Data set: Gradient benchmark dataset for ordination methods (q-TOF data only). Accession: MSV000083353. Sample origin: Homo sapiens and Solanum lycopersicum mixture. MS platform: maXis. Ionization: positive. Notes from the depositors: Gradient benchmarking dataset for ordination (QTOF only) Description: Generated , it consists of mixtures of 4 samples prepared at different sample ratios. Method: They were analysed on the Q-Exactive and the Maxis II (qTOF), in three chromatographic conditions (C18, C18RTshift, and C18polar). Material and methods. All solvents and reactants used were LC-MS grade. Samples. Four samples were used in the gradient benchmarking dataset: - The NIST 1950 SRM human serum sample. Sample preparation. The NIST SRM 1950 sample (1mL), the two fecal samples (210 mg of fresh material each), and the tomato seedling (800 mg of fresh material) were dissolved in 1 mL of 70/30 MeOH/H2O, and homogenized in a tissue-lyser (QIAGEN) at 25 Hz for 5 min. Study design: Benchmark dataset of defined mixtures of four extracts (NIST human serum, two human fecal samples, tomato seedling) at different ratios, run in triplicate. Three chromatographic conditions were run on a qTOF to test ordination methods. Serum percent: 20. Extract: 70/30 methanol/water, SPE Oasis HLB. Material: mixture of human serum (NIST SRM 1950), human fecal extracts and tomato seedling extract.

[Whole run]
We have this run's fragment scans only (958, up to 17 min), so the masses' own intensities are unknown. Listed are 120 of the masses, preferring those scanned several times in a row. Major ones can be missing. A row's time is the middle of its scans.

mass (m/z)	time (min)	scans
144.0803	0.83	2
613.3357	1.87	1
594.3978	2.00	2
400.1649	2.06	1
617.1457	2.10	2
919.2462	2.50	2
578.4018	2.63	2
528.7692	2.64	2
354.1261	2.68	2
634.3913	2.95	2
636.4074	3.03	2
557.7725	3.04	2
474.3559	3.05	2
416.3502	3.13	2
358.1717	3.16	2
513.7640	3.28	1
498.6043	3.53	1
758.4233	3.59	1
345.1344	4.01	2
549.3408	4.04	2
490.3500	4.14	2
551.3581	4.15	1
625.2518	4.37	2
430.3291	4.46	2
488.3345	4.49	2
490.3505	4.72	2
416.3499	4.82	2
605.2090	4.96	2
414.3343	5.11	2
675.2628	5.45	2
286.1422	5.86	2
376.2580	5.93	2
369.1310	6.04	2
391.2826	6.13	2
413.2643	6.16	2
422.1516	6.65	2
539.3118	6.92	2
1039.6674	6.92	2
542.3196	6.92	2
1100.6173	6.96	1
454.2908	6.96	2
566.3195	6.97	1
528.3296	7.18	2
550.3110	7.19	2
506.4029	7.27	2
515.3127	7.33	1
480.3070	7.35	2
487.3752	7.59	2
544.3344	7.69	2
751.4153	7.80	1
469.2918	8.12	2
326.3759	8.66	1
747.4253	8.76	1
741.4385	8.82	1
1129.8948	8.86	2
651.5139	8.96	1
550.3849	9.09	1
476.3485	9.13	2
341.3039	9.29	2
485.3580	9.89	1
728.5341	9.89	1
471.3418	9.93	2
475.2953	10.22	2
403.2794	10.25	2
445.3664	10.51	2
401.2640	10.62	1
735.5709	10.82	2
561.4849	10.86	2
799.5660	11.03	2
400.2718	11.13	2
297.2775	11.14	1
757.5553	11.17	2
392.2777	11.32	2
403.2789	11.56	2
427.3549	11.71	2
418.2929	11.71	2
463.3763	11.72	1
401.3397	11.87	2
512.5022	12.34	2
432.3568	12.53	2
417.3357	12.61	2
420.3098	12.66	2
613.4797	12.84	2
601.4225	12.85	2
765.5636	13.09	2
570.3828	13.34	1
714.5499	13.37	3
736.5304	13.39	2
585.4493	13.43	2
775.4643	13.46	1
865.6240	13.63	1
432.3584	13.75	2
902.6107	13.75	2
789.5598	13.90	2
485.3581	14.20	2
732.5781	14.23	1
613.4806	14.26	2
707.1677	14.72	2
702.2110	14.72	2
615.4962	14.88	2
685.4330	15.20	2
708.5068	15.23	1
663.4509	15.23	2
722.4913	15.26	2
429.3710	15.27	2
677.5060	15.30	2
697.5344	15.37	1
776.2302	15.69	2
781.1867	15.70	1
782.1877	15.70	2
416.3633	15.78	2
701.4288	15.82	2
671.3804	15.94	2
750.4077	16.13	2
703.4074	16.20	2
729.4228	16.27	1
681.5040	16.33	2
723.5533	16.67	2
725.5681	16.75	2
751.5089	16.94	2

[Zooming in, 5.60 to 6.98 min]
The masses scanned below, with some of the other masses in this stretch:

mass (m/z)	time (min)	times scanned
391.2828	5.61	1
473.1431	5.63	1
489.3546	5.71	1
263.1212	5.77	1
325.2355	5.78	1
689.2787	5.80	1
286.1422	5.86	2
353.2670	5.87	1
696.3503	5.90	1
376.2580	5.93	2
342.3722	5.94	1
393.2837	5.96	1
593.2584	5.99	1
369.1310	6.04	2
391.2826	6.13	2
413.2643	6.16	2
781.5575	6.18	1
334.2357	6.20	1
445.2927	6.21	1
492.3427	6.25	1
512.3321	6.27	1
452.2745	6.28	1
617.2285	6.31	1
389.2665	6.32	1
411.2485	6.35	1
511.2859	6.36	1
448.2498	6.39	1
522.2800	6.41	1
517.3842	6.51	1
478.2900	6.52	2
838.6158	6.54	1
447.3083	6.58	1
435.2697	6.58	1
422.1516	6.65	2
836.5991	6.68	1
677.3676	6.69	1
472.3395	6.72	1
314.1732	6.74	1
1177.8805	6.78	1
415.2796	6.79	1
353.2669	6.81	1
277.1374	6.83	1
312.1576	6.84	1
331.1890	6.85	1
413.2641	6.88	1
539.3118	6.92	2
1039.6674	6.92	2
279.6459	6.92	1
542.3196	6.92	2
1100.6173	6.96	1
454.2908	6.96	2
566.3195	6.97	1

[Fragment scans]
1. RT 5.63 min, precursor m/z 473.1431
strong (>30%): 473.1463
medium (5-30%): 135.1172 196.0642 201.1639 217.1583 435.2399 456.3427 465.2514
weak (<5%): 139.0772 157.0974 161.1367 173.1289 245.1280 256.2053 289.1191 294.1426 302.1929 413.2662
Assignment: Composition C22H27ClN2NaO6+; not identified further. Another ion of the same compound would help confirm this.
Peak assignments:
135.1172 C10H15+
196.0642 C11H13ClO+•
201.1639 C15H21+
217.1583 C15H21O+
256.2053 C18H26N+
473.1463 C22H27ClN2NaO6+ (precursor)

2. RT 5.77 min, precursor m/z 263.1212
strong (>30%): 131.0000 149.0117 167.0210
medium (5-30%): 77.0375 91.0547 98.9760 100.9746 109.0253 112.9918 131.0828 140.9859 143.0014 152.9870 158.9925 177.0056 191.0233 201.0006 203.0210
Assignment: By mass alone: 91.0547 C7H7+, 77.0375 C6H5+. No formula scored well. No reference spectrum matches.

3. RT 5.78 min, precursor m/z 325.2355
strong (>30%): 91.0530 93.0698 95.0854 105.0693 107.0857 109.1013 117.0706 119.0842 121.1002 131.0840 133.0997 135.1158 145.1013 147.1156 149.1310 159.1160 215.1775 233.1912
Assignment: Likely the lipid MG 16:3 (C19H32O4, [M+H]+).
Peak assignments:
93.0698 C7H9+
95.0854 C7H11+
105.0693 C8H9+
107.0857 C8H11+
109.1013 C8H13+
119.0842 C9H11+
121.1002 C9H13+
135.1158 C10H15+
145.1013 C11H13+
147.1156 C11H15+
159.1160 C12H15+

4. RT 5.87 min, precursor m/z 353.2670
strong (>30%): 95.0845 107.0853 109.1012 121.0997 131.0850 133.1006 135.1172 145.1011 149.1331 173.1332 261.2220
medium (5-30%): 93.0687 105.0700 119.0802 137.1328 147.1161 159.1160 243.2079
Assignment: Composition C21H37O4+; not identified further.
Peak assignments:
93.0687 C7H9+
95.0845 C7H11+
105.0700 C8H9+
107.0853 C8H11+
109.1012 C8H13+
131.0850 C10H11+
133.1006 C10H13+
135.1172 C10H15+
137.1328 C10H17+
145.1011 C11H13+
147.1161 C11H15+
159.1160 C12H15+

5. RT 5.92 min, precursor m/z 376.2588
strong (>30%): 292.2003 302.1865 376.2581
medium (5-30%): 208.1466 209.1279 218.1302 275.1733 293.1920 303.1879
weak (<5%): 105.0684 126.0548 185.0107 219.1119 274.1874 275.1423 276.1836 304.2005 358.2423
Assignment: [M+H]+ of C21H33N3O3; a weak lead is CC(C)(C)C(=O)Nc1cc(NC(=O)C(C)(C)C)cc(NC(=O)C(C)(C)C)c1 or something close to it.
Ranked candidates for C21H33N3O3 [M+H]+:
CC(C)(C)C(=O)Nc1cc(NC(=O)C(C)(C)C)cc(NC(=O)C(C)(C)C)c1, p=40%
not listed, p=60%
Peak assignments:
126.0548 C6H8NO2+
209.1279 C11H17N2O2+
218.1302 C14H18O2+•
219.1119 C12H15N2O2+
275.1733 C16H23N2O2+
292.2003 C16H26N3O2+
304.2005 C17H26N3O2+
376.2581 C21H34N3O3+ (precursor)

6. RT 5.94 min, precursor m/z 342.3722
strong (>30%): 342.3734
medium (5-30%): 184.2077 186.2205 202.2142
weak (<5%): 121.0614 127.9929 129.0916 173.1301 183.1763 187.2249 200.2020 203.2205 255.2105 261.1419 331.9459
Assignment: Composition C22H48NO+; not identified further. A better scan would help confirm this.

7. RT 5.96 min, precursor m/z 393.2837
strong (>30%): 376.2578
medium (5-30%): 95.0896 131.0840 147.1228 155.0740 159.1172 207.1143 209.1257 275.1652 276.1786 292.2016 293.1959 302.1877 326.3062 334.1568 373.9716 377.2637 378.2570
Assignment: Appears at about the same time as scan 5, and together they fit one molecule, C21H33N3O3, as [M+H]+ there and [M+NH4]+ here. [M+NH4]+ of C21H33N3O3; a weak lead is CC(C)(C)C(=O)Nc1cc(NC(=O)C(C)(C)C)cc(NC(=O)C(C)(C)C)c1 or something close to it. Class: Benzene and substituted derivatives.
Ranked candidates for C21H33N3O3 [M+NH4]+:
CC(C)(C)C(=O)Nc1cc(NC(=O)C(C)(C)C)cc(NC(=O)C(C)(C)C)c1, p=37%
N-[3,5-bis(2-methylbutanoylamino)phenyl]-2-methylbutanamide, CCC(C)C(=O)Nc1cc(NC(=O)C(C)CC)cc(NC(=O)C(C)CC)c1, p=5%
not listed, p=58%
Peak assignments:
147.1228 C5H15N4O+
159.1172 C12H15+
292.2016 C16H26N3O2+
293.1959 C15H25N4O2+
302.1877 C19H26O3+•
376.2578 C21H34N3O3+

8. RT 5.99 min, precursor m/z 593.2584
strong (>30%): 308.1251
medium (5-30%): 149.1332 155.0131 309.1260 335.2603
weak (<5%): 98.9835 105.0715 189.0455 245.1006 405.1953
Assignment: Best ion formula, uncertain: C34H38N2NaO6+. A better scan would help confirm this.
Peak assignments:
245.1006 C11H17O6+
308.1251 C17H19NNaO3+
335.2603 C24H33N+•
405.1953 C28H25N2O+

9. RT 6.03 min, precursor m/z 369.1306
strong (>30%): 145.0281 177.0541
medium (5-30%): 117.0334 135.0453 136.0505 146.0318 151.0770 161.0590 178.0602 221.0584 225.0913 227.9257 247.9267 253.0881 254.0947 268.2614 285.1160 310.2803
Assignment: Likely curcumin, COc1cc(C=CC(=O)CC(=O)C=Cc2ccc(O)c(OC)c2)ccc1O (C21H20O6, [M+H]+). A better scan would help confirm this.
Ranked candidates for C21H20O6 [M+H]+:
curcumin, COc1cc(C=CC(=O)CC(=O)C=Cc2ccc(O)c(OC)c2)ccc1O, p=81%
not listed, p=19%
Peak assignments:
117.0334 C8H5O+
145.0281 C9H5O2+
161.0590 C10H9O2+
177.0541 C10H9O3+ feruloyl acylium
221.0584 C15H9O2+
225.0913 C15H13O2+

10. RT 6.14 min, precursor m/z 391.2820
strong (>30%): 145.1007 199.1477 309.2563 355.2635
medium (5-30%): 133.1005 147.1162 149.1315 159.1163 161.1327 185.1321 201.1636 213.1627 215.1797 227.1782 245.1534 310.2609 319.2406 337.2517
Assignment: [M+H]+, C24H38O4, CC(CCC(=O)O)C1CCC2C3CCC4CC(O)CCC4(C)C3CC(=O)C12C, 12-Ketolithocholic acid [level 2]. Compound class: Lipids and lipid-like molecules > Steroids and steroid derivatives.
Peak assignments:
133.1005 C10H13+
145.1007 C11H13+
147.1162 C11H15+
149.1315 C11H17+
159.1163 C12H15+
161.1327 C12H17+
185.1321 C14H17+
199.1477 C15H19+
201.1636 C15H21+
213.1627 C16H21+
215.1797 C16H23+
227.1782 C17H23+
245.1534 C16H21O2+
309.2563 C23H33+
319.2406 C24H31+
337.2517 C24H33O+
355.2635 C24H35O2+

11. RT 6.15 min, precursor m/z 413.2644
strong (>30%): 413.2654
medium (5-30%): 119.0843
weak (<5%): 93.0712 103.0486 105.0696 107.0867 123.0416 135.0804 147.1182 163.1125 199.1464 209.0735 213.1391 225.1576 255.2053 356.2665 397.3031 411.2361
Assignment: Comes out with scan 10, and together they fit one molecule, C24H38O4, as [M+H]+ there and [M+Na]+ here. The ion is then C24H38NaO4+.
Ranked candidates for C24H38O4 [M+Na]+:
3a,7k-chenodeoxy-cholic-acid, CC(CCC(=O)O)C1CCC2C3C(=O)CC4CC(O)CCC4(C)C3CCC12C, p=10%
Apocholic acid, CC(CCC(=O)O)C1CCC2=C3CCC4CC(O)CCC4(C)C3CC(O)C21C, p=6%
12-Ketolithocholic acid, CC(CCC(=O)O)C1CCC2C3CCC4CC(O)CCC4(C)C3CC(=O)C12C, p=6%
7alpha-hydroxy-3-oxo-5beta-cholan-24-oate, CC(CCC(=O)O)C1CCC2C3C(O)CC4CC(=O)CCC4(C)C3CCC12C, p=5%
not listed, p=73%
Peak assignments:
119.0843 C9H11+
123.0416 C5H8NaO2+
135.0804 C9H11O+
413.2654 C24H38NaO4+ (precursor)

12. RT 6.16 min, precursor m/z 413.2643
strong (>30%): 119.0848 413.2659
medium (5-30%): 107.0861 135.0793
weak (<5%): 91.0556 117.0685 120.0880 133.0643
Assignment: Comes out with scan 10, and together they fit one molecule, C24H38O4, as [M+H]+ there and [M+Na]+ here. Without that clue: [M+Na]+ of C24H38O4; a weak lead is 7alpha-hydroxy-3-oxo-5beta-cholan-24-oate, CC(CCC(=O)O)C1CCC2C3C(O)CC4CC(=O)CCC4(C)C3CCC12C or something close to it.
Ranked candidates for C24H38O4 [M+Na]+:
7alpha-hydroxy-3-oxo-5beta-cholan-24-oate, CC(CCC(=O)O)C1CCC2C3C(O)CC4CC(=O)CCC4(C)C3CCC12C, p=26%
CC(CCC(=O)O)C1CCC2C3CC(=O)C4CC(O)CCC4(C)C3CCC12C, p=17%
Apocholic acid, CC(CCC(=O)O)C1CCC2=C3CCC4CC(O)CCC4(C)C3CC(O)C21C, p=13%
3beta-Hydroxy-11-oxo-5beta-cholan-24-oic Acid, CC(CCC(=O)O)C1CCC2C3CCC4CC(O)CCC4(C)C3C(=O)CC12C, p=7%
not listed, p=37%
Peak assignments:
107.0861 C8H11+
119.0848 C9H11+
135.0793 C9H11O+
413.2659 C24H38NaO4+ (precursor)

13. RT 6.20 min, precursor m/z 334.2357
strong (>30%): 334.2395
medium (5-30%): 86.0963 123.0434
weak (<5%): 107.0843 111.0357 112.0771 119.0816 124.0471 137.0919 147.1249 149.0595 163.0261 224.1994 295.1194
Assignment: Formula candidates: C20H32NO3+, score 0.65. Top candidate: [M+H]+ of C20H31NO3. Assuming C20H32NO3+: assigned product ions: 224.1994 C14H26NO+, 149.0595 C9H9O2+, 123.0434 C7H7O2+, 107.0843 C8H11+, 86.0963 C5H12N+. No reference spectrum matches.

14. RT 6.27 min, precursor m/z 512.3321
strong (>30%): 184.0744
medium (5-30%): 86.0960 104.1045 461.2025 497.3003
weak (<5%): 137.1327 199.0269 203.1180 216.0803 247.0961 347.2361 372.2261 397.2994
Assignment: Tentatively the lipid LPC 16:0;O (C24H50NO8P, [M+H]+). A better scan would help confirm this.
Peak assignments:
86.0960 C5H12N+
247.0961 C14H15O4+

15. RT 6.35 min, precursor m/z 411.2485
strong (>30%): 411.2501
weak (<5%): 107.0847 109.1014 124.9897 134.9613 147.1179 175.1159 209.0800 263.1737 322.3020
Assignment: Best ion formula, uncertain: C24H36NaO4+.

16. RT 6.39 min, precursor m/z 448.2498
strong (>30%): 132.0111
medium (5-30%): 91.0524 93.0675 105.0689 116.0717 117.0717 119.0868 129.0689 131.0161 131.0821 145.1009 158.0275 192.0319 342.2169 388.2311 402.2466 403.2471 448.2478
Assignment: Losses from the precursor: CH2O2 to 402.2466, C2H4O2 to 388.2311. By mass alone: 145.1009 C11H13+, 129.0689 C10H9+, 105.0689 C8H9+. No formula scored well. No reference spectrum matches.

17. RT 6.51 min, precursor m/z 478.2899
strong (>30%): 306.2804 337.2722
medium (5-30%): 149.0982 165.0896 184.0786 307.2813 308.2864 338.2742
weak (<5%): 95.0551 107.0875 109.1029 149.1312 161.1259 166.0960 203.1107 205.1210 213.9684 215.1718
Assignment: Composition C23H45NO7P+; not identified further. A better scan would help confirm this.

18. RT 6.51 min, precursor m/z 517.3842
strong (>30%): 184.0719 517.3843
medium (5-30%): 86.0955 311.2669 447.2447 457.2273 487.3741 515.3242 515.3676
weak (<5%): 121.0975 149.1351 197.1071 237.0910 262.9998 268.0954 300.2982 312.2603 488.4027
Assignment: Losses from the precursor: CH2O to 487.3741. By mass alone: 86.0955 C5H12N+. No formula scored well. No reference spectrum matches.

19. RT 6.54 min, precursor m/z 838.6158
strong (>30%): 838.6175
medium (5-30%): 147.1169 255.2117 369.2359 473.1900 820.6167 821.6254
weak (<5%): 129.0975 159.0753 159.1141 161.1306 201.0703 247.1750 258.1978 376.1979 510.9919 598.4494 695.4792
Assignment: By mass alone: 159.0753 C6H11N2O3+, 147.1169 C11H15+. No formula scored well. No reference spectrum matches.

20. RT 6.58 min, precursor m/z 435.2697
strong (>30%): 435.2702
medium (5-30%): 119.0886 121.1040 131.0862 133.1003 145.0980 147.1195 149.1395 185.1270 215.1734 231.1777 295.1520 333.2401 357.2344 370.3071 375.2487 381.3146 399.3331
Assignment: Best ion formula, uncertain: C23H40NaO6+.

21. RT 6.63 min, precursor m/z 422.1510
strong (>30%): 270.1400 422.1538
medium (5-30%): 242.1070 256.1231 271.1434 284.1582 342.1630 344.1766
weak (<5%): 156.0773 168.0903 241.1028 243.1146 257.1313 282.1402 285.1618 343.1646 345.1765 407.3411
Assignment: [M+H]+ of C20H24FN3O4S; a weak lead is CC(C)c1nc(N(C)S(C)(=O)=O)nc(-c2ccc(F)cc2)c1C=CC1OCCO1 or something close to it.
Peak assignments:
242.1070 C14H13FN3+
243.1146 C11H19N2O2S+
256.1231 C15H15FN3+
270.1400 C16H17FN3+
344.1766 C19H23FN3O2+
422.1538 C20H25FN3O4S+ (precursor)

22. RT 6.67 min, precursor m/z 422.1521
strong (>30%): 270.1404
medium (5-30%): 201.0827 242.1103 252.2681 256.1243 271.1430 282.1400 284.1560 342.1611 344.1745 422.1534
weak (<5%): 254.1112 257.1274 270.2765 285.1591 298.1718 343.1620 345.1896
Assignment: [M+H]+ of C20H24FN3O4S; a weak lead is CC(C)c1nc(N(C)S(C)(=O)=O)nc(-c2ccc(F)cc2)c1C=CC1OCCO1 or something close to it.
Peak assignments:
201.0827 C12H10FN2+
242.1103 C11H17FN3S+
256.1243 C15H15FN3+
270.1404 C16H17FN3+
282.1400 C17H17FN3+
344.1745 C19H23FN3O2+
422.1534 C20H25FN3O4S+ (precursor)

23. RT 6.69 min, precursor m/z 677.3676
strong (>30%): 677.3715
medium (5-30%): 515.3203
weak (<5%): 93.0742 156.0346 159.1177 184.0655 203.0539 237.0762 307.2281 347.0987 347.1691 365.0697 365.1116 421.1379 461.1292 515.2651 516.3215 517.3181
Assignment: Best ion formula, uncertain: C31H58NaO14+. A better scan would help confirm this.
Peak assignments:
203.0539 C8H11O6+
237.0762 C12H13O5+
347.1691 C16H27O8+
517.3181 C23H49O12+
677.3715 C31H58NaO14+ (precursor)

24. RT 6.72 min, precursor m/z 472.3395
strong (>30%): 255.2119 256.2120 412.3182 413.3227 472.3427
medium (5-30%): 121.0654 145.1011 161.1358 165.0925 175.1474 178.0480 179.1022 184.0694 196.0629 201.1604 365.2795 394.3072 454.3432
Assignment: Composition C29H46NO4+; not identified further. A better scan would help confirm this.

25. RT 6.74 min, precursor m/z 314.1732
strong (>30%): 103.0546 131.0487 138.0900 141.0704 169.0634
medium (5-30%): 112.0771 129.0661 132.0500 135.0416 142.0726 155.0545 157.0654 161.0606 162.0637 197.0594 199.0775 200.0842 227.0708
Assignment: Composition C19H24NO3+; not identified further. Class: Benzodioxoles. A better scan would help confirm this.
Peak assignments:
103.0546 C8H7+
131.0487 C9H7O+
138.0900 C8H12NO+
141.0704 C11H9+
169.0634 C12H9O+
197.0594 C13H9O2+
227.0708 C14H11O3+

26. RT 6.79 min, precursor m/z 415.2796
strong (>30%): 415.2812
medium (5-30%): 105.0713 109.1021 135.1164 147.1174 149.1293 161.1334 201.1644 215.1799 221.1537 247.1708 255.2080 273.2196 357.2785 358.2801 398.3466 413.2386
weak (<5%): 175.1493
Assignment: Ion C24H40NaO4+, likely [M+Na]+ of C24H40O4; structure open. Class: Steroids and steroid derivatives.
Ranked candidates for C24H40O4 [M+Na]+:
Deoxycholic acid, CC(CCC(=O)O)C1CCC2C3CCC4CC(O)CCC4(C)C3CC(O)C12C, p=11%
ChenoDeoxyCholic acid, CC(CCC(=O)O)C1CCC2C3C(O)CC4CC(O)CCC4(C)C3CCC12C, p=7%
Hyodeoxycholic acid, CC(CCC(=O)O)C1CCC2C3CC(O)C4CC(O)CCC4(C)C3CCC12C, p=6%
CC(CCC(=O)O)C1CCC2C1C(C)CC1C2C(O)CC2CC(O)CCC21C, p=5%
not listed, p=71%
Peak assignments:
135.1164 C10H15+
147.1174 C11H15+
215.1799 C16H23+
221.1537 C14H21O2+
357.2785 C24H37O2+
415.2812 C24H40NaO4+ (precursor)

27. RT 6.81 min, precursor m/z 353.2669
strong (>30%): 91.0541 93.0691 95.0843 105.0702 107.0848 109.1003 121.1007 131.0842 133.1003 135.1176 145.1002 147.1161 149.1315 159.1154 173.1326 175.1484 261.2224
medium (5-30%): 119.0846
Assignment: Composition C21H37O4+; not identified further.
Peak assignments:
91.0541 C7H7+
93.0691 C7H9+
95.0843 C7H11+
105.0702 C8H9+
107.0848 C8H11+
109.1003 C8H13+
119.0846 C9H11+
121.1007 C9H13+
131.0842 C10H11+
133.1003 C10H13+
145.1002 C11H13+
147.1161 C11H15+
149.1315 C11H17+
159.1154 C12H15+
173.1326 C13H17+
175.1484 C13H19+

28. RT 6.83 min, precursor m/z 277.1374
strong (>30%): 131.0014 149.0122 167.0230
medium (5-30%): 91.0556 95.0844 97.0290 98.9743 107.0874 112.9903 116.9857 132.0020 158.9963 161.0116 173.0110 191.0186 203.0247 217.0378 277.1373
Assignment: Probably not a sample metabolite as such: calcium adduct ion, CaC11H27NO2S+.

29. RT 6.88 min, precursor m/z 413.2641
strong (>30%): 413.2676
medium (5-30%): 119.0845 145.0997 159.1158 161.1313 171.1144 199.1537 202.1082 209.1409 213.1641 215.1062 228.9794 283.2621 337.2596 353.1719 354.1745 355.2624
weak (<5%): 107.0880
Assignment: Best ion formula, uncertain: C24H38NaO4+.

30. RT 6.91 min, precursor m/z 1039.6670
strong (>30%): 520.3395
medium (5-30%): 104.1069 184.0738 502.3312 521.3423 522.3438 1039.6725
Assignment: Best ion formula, uncertain: C52H101N2O14P2+. Some main peaks are unassigned, so the spectrum may be mixed.

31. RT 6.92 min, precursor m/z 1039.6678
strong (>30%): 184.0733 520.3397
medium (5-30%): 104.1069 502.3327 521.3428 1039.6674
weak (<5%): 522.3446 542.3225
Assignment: Best ion formula, uncertain: C52H101N2O14P2+. A better scan would help confirm this. Some main peaks are unassigned, so the spectrum may be mixed.

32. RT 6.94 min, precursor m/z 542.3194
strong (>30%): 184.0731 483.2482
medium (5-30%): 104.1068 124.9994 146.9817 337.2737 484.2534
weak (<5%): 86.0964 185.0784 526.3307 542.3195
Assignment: Best ion formula, uncertain: C26H50NNaO7P+. Class: Glycerophospholipids.
Peak assignments:
104.1068 C5H14NO+
146.9817 C2H5NaO4P+
337.2737 C21H37O3+
483.2482 C23H41NaO7P+
542.3195 C26H50NNaO7P+ (precursor)

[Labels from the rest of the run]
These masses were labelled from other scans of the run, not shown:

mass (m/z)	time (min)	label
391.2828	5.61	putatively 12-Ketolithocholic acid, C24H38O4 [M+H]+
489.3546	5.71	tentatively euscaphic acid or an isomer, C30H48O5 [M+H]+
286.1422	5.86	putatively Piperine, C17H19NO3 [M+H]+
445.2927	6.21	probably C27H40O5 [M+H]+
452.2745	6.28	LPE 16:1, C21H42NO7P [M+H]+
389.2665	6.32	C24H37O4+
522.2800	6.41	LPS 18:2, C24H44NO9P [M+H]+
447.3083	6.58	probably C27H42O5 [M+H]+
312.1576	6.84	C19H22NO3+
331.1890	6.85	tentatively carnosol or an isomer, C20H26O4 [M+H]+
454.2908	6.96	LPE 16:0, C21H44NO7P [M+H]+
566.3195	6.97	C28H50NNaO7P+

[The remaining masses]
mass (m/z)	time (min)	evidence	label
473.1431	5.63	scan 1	probably C22H27ClN2NaO6+
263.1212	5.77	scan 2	unlabelled
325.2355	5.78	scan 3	likely MG 16:3, C19H32O4 [M+H]+
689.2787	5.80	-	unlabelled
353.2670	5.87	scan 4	C21H37O4+
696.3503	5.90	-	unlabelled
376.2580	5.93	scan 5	tentatively CC(C)(C)C(=O)Nc1cc(NC(=O)C(C)(C)C)cc(NC(=O)C(C)(C)C)c1 or an isomer, C21H33N3O3 [M+H]+, usually a lab contaminant
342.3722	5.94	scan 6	probably C22H48NO+
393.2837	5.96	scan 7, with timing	probably [M+NH4]+ of the molecule that gives 376.2580 (C21H33N3O3), usually a lab contaminant
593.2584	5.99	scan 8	tentatively C34H38N2NaO6+
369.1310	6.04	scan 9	likely curcumin, C21H20O6 [M+H]+
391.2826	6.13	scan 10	putatively 12-Ketolithocholic acid, C24H38O4 [M+H]+
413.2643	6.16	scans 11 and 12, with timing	tentatively 7alpha-hydroxy-3-oxo-5beta-cholan-24-oate or an isomer, C24H38O4 [M+Na]+, though it may just be [M+Na]+ of the molecule that gives 391.2826 (putatively 12-Ketolithocholic acid)
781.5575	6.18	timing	probably [2M+H]+ of the molecule that gives 391.2826 (putatively 12-Ketolithocholic acid)
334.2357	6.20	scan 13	unlabelled
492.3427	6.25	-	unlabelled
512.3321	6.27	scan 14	tentatively LPC 16:0;O, C24H50NO8P [M+H]+
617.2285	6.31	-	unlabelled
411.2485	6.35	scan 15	tentatively C24H36NaO4+
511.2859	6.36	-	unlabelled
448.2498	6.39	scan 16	unlabelled
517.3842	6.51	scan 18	unlabelled
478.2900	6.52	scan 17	probably C23H45NO7P+
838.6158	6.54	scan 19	unlabelled
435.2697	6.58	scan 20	tentatively C23H40NaO6+
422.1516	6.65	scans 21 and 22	tentatively CC(C)c1nc(N(C)S(C)(=O)=O)nc(-c2ccc(F)cc2)c1C=CC1OCCO1 or an isomer, C20H24FN3O4S [M+H]+
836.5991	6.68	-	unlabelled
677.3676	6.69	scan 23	tentatively C31H58NaO14+
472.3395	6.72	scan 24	probably C29H46NO4+
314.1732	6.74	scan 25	probably C19H24NO3+
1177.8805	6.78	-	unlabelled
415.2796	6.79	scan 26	probably C24H40O4 [M+Na]+
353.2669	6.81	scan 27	C21H37O4+
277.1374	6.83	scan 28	probably a calcium adduct ion
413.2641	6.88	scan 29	tentatively C24H38NaO4+
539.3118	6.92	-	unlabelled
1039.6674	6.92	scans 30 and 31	tentatively C52H101N2O14P2+ (the spectrum may be mixed)
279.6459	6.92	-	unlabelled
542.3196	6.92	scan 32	tentatively C26H50NNaO7P+
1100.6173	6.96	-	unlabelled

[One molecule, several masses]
- At 5.93 min, 2 masses probably come from one molecule, tentatively CC(C)(C)C(=O)Nc1cc(NC(=O)C(C)(C)C)cc(NC(=O)C(C)(C)C)c1 or an isomer (C21H33N3O3), usually a lab contaminant: 376.2580 [M+H]+ and 393.2837 [M+NH4]+.
- At 6.13 min, 2 masses probably come from one molecule, putatively 12-Ketolithocholic acid (C24H38O4): 391.2826 [M+H]+ and 781.5575 [2M+H]+.